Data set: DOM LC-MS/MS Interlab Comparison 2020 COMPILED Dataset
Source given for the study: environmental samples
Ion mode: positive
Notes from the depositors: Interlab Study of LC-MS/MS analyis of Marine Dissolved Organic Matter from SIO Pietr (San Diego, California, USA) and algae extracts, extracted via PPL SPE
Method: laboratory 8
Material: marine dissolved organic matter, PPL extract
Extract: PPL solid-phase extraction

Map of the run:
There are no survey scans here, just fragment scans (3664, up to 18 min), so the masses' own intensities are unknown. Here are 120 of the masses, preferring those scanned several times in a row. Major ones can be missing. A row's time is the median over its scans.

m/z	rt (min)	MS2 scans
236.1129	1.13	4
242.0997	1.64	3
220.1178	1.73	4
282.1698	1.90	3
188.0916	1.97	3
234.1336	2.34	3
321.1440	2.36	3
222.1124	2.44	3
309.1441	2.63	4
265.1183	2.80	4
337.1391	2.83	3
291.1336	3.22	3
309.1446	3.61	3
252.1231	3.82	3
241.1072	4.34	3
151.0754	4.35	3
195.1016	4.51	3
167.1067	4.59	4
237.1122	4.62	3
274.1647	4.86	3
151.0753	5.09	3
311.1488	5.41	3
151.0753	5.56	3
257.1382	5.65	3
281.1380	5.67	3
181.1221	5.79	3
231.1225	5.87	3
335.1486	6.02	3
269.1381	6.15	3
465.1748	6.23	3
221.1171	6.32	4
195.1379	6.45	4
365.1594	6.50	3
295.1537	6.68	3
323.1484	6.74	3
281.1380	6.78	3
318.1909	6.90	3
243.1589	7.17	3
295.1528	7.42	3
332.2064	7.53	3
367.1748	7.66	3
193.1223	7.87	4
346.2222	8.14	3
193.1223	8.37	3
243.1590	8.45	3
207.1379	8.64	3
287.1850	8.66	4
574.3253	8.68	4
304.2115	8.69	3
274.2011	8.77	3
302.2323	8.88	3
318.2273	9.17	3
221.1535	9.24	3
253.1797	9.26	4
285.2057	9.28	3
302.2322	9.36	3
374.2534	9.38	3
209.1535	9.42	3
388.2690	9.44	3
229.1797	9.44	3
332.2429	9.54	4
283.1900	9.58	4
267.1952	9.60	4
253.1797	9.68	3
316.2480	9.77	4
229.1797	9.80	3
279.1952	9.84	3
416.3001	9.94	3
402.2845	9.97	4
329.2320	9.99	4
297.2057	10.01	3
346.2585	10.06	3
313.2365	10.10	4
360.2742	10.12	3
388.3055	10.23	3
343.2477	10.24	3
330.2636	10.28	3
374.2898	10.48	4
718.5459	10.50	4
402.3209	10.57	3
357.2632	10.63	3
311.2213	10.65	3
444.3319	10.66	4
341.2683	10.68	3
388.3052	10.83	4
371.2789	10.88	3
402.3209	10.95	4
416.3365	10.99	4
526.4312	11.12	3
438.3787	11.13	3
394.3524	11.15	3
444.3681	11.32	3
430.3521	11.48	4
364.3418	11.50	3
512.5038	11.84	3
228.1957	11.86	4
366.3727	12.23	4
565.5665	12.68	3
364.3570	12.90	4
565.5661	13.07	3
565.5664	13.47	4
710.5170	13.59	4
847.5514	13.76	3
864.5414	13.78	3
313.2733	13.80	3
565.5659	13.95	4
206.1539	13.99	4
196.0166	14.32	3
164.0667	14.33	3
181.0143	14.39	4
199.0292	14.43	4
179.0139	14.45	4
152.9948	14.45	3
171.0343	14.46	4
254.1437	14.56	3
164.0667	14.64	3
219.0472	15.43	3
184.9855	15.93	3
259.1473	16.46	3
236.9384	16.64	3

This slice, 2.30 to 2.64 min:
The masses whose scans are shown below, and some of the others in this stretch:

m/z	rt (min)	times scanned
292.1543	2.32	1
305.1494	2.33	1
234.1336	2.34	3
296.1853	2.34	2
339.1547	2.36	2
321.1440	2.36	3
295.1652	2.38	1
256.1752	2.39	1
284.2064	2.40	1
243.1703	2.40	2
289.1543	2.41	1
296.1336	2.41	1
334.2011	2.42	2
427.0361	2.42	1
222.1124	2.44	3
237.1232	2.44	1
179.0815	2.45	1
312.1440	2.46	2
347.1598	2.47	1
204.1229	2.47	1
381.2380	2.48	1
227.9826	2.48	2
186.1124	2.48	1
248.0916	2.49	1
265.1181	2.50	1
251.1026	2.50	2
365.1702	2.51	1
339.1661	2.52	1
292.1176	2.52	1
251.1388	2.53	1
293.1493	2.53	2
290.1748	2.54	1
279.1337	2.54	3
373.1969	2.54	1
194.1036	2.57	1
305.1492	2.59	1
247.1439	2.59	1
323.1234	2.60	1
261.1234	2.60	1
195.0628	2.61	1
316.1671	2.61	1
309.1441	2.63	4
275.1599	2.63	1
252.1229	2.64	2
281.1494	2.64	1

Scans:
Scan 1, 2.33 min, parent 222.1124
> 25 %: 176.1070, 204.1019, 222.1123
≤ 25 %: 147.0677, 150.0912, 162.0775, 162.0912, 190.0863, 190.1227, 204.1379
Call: Likely formula C12H15NO3 ([M+H]+, ion C12H16NO3+). Confidence 0.89.
Fragment ions: 150.0912 C9H12NO+ (C3H4O2 lost); 162.0912 C10H12NO+ (C2H4O2 lost); 176.1070 C11H14NO+ (CH2O2 lost); 190.0863 C11H12NO2+ (CH4O lost); 204.1019 C12H14NO2+ (H2O lost); 222.1123 C12H16NO3+ (precursor)

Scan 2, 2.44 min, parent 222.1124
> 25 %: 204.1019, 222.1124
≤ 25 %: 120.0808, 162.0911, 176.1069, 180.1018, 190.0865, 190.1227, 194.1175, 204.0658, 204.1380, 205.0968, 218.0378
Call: The ion is C12H16NO3+. Confidence 1.00.
Fragment ions: 120.0808 C8H10N+; 162.0911 C10H12NO+ (C2H4O2 lost); 176.1069 C11H14NO+ (CH2O2 lost); 180.1018 C10H14NO2+ (C2H2O lost); 190.0865 C11H12NO2+ (CH4O lost); 194.1175 C11H16NO2+ (CO lost); 204.1019 C12H14NO2+ (H2O lost); 222.1124 C12H16NO3+ (precursor)

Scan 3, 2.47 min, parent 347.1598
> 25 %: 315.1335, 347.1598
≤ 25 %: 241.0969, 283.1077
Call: The ion is C18H23N2O5+.

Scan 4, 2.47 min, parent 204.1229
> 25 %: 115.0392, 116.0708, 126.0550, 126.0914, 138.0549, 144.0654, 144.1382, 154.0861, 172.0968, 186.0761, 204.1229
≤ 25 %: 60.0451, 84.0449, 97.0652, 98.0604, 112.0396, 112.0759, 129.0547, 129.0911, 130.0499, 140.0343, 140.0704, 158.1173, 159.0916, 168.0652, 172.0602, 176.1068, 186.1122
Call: Losses from the precursor: H2O to 186.1122, CH4O to 172.0968, CH2O2 to 158.1173, C2H5NO2 to 129.0911. Fragments with one fitting formula: 172.0968 C8H14NO3+, 159.0916 C10H11N2+, 144.1382 C8H18NO+, 144.0654 C6H10NO3+, 130.0499 C5H8NO3+, 129.0911 C7H13O2+, 129.0547 C6H9O3+, 126.0914 C7H12NO+, 116.0708 C5H10NO2+, 115.0392 C5H7O3+, 112.0759 C6H10NO+, 98.0604 C5H8NO+, 97.0652 C6H9O+, 84.0449 C4H6NO+. Often a marker: 84.0449 (glutamate or glutamine fragment); isomers are possible.

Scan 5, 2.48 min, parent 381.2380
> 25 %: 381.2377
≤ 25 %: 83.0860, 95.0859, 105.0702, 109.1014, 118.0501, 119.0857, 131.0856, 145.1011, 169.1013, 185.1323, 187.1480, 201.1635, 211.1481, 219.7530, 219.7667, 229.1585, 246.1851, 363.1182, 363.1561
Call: Ion formula probably C20H33N2O5+. Another ion of the same compound would help confirm this. Confidence 0.71.
Fragment ions: 83.0860 C6H11+; 95.0859 C7H11+; 105.0702 C8H9+; 109.1014 C8H13+; 118.0501 C4H8NO3+; 119.0857 C9H11+; 131.0856 C10H11+; 145.1011 C11H13+; 169.1013 C13H13+; 185.1323 C14H17+; 187.1480 C14H19+; 201.1635 C15H21+; 229.1585 C16H21O+; 246.1851 C16H24NO+; 381.2377 C20H33N2O5+ (precursor)

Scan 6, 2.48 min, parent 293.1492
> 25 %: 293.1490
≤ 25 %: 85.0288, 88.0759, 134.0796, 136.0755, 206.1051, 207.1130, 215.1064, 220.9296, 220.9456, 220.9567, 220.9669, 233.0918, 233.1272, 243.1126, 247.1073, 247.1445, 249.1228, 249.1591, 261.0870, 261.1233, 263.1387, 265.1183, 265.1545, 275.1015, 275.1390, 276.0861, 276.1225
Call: The ion is C15H21N2O4+. Confidence 0.97.
Fragment ions: 85.0288 C4H5O2+; 88.0759 C4H10NO+; 136.0755 C8H10NO+; 206.1051 C11H14N2O2+•; 207.1130 C11H15N2O2+ (C4H6O2 lost); 215.1064 C14H15O2+ (CH6N2O2 lost); 233.0918 C12H13N2O3+ (C3H8O lost); 243.1126 C14H15N2O2+; 247.1073 C13H15N2O3+ (C2H6O lost); 247.1445 C14H19N2O2+ (CH2O2 lost); 261.1233 C14H17N2O3+ (CH4O lost); 263.1387 C14H19N2O3+ (CH2O lost); 265.1183 C13H17N2O4+ (C2H4 lost); 265.1545 C14H21N2O3+ (CO lost); 275.1390 C15H19N2O3+ (H2O lost); 293.1490 C15H21N2O4+ (precursor)

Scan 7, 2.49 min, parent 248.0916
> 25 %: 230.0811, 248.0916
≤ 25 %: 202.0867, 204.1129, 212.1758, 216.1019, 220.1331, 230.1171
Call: The ion is C13H14NO4+. Confidence 1.00.
Fragment ions: 202.0867 C12H12NO2+ (CH2O2 lost); 230.0811 C13H12NO3+ (H2O lost); 248.0916 C13H14NO4+ (precursor)

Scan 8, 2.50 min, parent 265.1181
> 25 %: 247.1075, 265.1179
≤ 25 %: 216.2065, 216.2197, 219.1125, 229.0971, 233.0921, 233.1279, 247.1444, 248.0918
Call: The ion is C13H17N2O4+. Confidence 1.00.
Fragment ions: 219.1125 C12H15N2O2+ (CH2O2 lost); 229.0971 C13H13N2O2+ (2 H2O lost); 233.0921 C12H13N2O3+ (CH4O lost); 247.1075 C13H15N2O3+ (H2O lost); 248.0918 C13H14NO4+ (NH3 lost); 265.1179 C13H17N2O4+ (precursor)

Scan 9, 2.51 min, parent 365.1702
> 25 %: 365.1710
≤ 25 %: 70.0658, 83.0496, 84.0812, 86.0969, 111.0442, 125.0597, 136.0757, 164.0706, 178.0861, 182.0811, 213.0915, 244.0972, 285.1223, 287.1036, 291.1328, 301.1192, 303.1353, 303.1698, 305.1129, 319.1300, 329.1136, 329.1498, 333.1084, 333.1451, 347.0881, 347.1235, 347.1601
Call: Ion formula probably C18H25N2O6+. Confidence 0.60.
Fragment ions: 70.0658 C4H8N+; 83.0496 C5H7O+; 84.0812 C5H10N+; 86.0969 C5H12N+; 111.0442 C6H7O2+; 125.0597 C7H9O2+; 136.0757 C8H10NO+; 164.0706 C9H10NO2+; 178.0861 C10H12NO2+; 182.0811 C9H12NO3+; 213.0915 C14H13O2+; 244.0972 C14H14NO3+; 285.1223 C13H19NO6+•; 287.1036 C15H15N2O4+; 301.1192 C16H17N2O4+; 303.1353 C16H19N2O4+ (C2H6O2 lost); 305.1129 C15H17N2O5+ (C3H8O lost); 319.1300 C16H19N2O5+ (C2H6O lost); 329.1498 C18H21N2O4+ (2 H2O lost); 333.1451 C17H21N2O5+ (CH4O lost); 347.1601 C18H23N2O5+ (H2O lost); 365.1710 C18H25N2O6+ (precursor)

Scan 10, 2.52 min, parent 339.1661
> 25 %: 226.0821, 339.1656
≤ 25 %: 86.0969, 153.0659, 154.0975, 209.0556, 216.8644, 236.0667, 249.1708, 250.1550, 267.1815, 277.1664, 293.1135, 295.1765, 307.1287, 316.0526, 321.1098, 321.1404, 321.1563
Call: Ion formula probably C15H23N4O5+. A better scan would help confirm this. Confidence 0.80.
Fragment ions: 86.0969 C5H12N+; 153.0659 C7H9N2O2+; 154.0975 C7H12N3O+; 209.0556 C9H9N2O4+; 226.0821 C9H12N3O4+; 236.0667 C10H10N3O4+; 249.1708 C13H21N4O+ (C2H2O4 lost); 250.1550 C13H20N3O2+ (C2H3NO3 lost); 267.1815 C13H23N4O2+ (C2O3 lost); 277.1664 C14H21N4O2+ (CH2O3 lost); 293.1135 C14H17N2O5+ (CH6N2 lost); 295.1765 C14H23N4O3+ (CO2 lost); 321.1563 C15H21N4O4+ (H2O lost); 339.1656 C15H23N4O5+ (precursor)

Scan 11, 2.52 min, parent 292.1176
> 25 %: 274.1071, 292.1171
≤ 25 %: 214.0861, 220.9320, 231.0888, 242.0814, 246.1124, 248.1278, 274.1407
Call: Likely formula C15H17NO5 ([M+H]+, ion C15H18NO5+). Confidence 0.85.
Fragment ions: 214.0861 C13H12NO2+ (C2H6O3 lost); 242.0814 C14H12NO3+; 246.1124 C14H16NO3+ (CH2O2 lost); 248.1278 C14H18NO3+ (CO2 lost); 274.1071 C15H16NO4+ (H2O lost); 292.1171 C15H18NO5+ (precursor)

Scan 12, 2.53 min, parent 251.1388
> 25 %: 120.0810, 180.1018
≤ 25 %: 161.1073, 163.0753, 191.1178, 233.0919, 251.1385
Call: Tentatively COC(=O)C(Cc1ccccc1)NC(=O)C(C)N or a related isomer (C13H18N2O3, [M+H]+). Confidence 0.51.
Fragment ions: 120.0810 C8H10N+; 161.1073 C10H13N2+ (C3H6O3 lost); 163.0753 C10H11O2+ (C3H8N2O lost); 180.1018 C10H14NO2+ (C3H5NO lost); 191.1178 C11H15N2O+ (C2H4O2 lost); 251.1385 C13H19N2O3+ (precursor)
Chance of each structure for C13H18N2O3 [M+H]+: COC(=O)C(Cc1ccccc1)NC(=O)C(C)N: 0.37; none of these: 0.63

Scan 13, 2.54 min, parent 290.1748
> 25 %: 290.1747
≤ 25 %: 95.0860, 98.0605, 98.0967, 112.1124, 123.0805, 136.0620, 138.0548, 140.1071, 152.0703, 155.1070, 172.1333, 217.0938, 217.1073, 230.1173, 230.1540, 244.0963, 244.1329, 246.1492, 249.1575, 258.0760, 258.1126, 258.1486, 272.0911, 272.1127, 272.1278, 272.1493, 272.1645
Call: The ion is C17H24NO3+. Confidence 0.95.
Fragment ions: 95.0860 C7H11+; 98.0605 C5H8NO+; 98.0967 C6H12N+; 112.1124 C7H14N+; 123.0805 C8H11O+; 138.0548 C7H8NO2+; 140.1071 C8H14NO+; 152.0703 C8H10NO2+; 155.1070 C9H15O2+; 172.1333 C9H18NO2+; 230.1173 C14H16NO2+ (C3H8O lost); 230.1540 C15H20NO+ (C2H4O2 lost); 244.1329 C15H18NO2+ (C2H6O lost); 246.1492 C15H20NO2+ (C2H4O lost); 258.1486 C16H20NO2+ (CH4O lost); 272.1645 C17H22NO2+ (H2O lost); 290.1747 C17H24NO3+ (precursor)

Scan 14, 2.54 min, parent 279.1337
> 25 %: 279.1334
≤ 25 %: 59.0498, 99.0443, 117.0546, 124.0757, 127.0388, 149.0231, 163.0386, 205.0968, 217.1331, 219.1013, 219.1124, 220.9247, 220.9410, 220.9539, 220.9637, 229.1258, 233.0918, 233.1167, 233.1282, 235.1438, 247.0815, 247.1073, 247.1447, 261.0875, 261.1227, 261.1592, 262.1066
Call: Likely formula C14H18N2O4 ([M+H]+, ion C14H19N2O4+). Confidence 0.80.
Fragment ions: 59.0498 C3H7O+; 99.0443 C5H7O2+; 117.0546 C5H9O3+; 124.0757 C7H10NO+; 127.0388 C6H7O3+; 149.0231 C8H5O3+; 163.0386 C9H7O3+; 205.0968 C11H13N2O2+ (C3H6O2 lost); 217.1331 C13H17N2O+ (CH2O3 lost); 219.1013 C13H15O3+ (CH4N2O lost); 219.1124 C12H15N2O2+ (C2H4O2 lost); 233.0918 C12H13N2O3+ (C2H6O lost); 233.1282 C13H17N2O2+ (CH2O2 lost); 235.1438 C13H19N2O2+ (CO2 lost); 247.1073 C13H15N2O3+ (CH4O lost); 279.1334 C14H19N2O4+ (precursor)

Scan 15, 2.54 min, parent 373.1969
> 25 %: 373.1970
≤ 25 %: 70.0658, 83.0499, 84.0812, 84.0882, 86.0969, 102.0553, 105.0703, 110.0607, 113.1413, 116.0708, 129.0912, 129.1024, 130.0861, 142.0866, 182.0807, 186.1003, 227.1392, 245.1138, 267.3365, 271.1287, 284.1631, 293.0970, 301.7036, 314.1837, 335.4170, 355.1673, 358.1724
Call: Likely formula C17H28N2O7 ([M+H]+, ion C17H29N2O7+). A better scan would help confirm this. Confidence 0.89.
Fragment ions: 70.0658 C4H8N+; 83.0499 C5H7O+; 84.0812 C5H10N+; 86.0969 C5H12N+; 102.0553 C4H8NO2+; 105.0703 C8H9+; 110.0607 C6H8NO+; 116.0708 C5H10NO2+; 129.0912 C7H13O2+; 129.1024 C6H13N2O+; 130.0861 C6H12NO2+; 142.0866 C7H12NO2+; 182.0807 C9H12NO3+; 227.1392 C11H19N2O3+; 245.1138 C10H17N2O5+; 271.1287 C12H19N2O5+; 284.1631 C15H24O5+•; 314.1837 C15H26N2O5+•; 373.1970 C17H29N2O7+ (precursor)

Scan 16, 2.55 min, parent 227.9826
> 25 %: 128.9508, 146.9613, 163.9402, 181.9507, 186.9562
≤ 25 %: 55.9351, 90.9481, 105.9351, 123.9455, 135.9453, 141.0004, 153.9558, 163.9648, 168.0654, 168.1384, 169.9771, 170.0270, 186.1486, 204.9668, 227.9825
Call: Reads as inorganic or metal-containing ion. Confidence 0.80.

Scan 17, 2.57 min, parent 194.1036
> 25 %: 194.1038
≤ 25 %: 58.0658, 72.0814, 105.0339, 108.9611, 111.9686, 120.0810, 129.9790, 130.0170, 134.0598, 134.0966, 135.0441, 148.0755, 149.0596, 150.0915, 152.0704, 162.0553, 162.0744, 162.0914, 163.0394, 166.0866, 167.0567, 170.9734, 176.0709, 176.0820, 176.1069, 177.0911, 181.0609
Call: Ion formula probably C8H12N5O+. The call may need more than this one scan.

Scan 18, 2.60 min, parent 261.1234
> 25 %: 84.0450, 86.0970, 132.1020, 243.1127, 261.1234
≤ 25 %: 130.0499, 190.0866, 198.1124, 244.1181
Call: The ion is C14H17N2O3+. Confidence 0.99.
Fragment ions: 84.0450 C4H6NO+; 86.0970 C5H12N+; 130.0499 C5H8NO3+; 190.0866 C11H12NO2+ (C3H5NO lost); 243.1127 C14H15N2O2+ (H2O lost); 261.1234 C14H17N2O3+ (precursor)

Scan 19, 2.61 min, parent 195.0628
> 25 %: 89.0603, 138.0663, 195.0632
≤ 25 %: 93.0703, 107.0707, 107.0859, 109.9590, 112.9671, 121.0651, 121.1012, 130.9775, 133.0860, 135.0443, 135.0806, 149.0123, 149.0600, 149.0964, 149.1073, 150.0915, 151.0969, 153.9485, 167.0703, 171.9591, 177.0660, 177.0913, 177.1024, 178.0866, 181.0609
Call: Likely formula C8H12O4 ([M+Na]+, ion C8H12NaO4+).

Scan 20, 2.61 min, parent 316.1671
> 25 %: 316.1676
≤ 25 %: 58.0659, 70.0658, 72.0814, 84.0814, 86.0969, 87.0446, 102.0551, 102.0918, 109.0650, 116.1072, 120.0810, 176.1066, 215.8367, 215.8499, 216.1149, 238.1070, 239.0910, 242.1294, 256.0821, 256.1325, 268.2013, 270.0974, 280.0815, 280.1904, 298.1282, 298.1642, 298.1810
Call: Fragments with one fitting formula: 120.0810 C8H10N+, 116.1072 C6H14NO+, 109.0650 C7H9O+, 102.0918 C5H12NO+, 102.0551 C4H8NO2+, 87.0446 C4H7O2+, 86.0969 C5H12N+, 84.0814 C5H10N+, 72.0814 C4H10N+. Often a marker: 86.0969 (leucine or isoleucine immonium); isomers are possible.

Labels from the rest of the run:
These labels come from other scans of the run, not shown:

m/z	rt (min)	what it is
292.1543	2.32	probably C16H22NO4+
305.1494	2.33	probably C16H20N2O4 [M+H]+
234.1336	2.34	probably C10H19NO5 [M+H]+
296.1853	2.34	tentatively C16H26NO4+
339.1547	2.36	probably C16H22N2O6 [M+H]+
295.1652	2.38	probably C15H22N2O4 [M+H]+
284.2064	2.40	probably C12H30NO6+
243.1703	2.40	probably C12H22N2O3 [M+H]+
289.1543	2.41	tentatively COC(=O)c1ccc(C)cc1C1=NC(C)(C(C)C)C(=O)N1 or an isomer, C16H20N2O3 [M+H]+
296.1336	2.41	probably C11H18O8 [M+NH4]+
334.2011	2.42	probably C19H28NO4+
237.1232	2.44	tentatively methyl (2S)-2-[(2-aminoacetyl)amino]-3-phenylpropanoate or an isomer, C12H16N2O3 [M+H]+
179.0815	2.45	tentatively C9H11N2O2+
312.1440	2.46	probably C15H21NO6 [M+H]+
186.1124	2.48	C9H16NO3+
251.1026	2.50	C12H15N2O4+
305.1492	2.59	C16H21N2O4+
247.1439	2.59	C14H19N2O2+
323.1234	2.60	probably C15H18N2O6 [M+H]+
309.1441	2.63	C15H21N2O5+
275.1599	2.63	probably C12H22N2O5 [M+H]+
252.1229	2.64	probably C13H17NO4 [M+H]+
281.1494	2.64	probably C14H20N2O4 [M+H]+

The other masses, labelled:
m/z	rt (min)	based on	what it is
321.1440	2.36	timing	probably [M+H-H2O]+ of the molecule that gives 339.1547 (C16H22N2O6)
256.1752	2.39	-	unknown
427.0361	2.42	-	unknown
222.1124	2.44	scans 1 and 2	probably C12H15NO3 [M+H]+
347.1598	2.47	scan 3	probably C18H23N2O5+
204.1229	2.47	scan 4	unknown
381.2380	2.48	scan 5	tentatively C20H33N2O5+
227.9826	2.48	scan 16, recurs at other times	probably an inorganic or metal-containing ion (perhaps background, or a peak's tail)
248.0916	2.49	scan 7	C13H14NO4+
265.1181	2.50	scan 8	C13H17N2O4+
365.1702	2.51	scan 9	tentatively C18H25N2O6+
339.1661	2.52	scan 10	tentatively C15H23N4O5+
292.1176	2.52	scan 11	probably C15H17NO5 [M+H]+
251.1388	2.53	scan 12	tentatively COC(=O)C(Cc1ccccc1)NC(=O)C(C)N or an isomer, C13H18N2O3 [M+H]+
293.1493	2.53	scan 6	C15H21N2O4+
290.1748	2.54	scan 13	C17H24NO3+
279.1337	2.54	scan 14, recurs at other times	probably C14H18N2O4 [M+H]+ (perhaps background, or a peak's tail)
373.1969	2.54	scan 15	probably C17H28N2O7 [M+H]+
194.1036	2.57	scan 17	tentatively C8H12N5O+
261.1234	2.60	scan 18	C14H17N2O3+
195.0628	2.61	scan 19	probably C8H12O4 [M+Na]+
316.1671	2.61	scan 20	unknown

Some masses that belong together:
- At 2.36 min, 2 masses probably come from one molecule, C16H22N2O6: 339.1547 [M+H]+ and 321.1440 [M+H-H2O]+.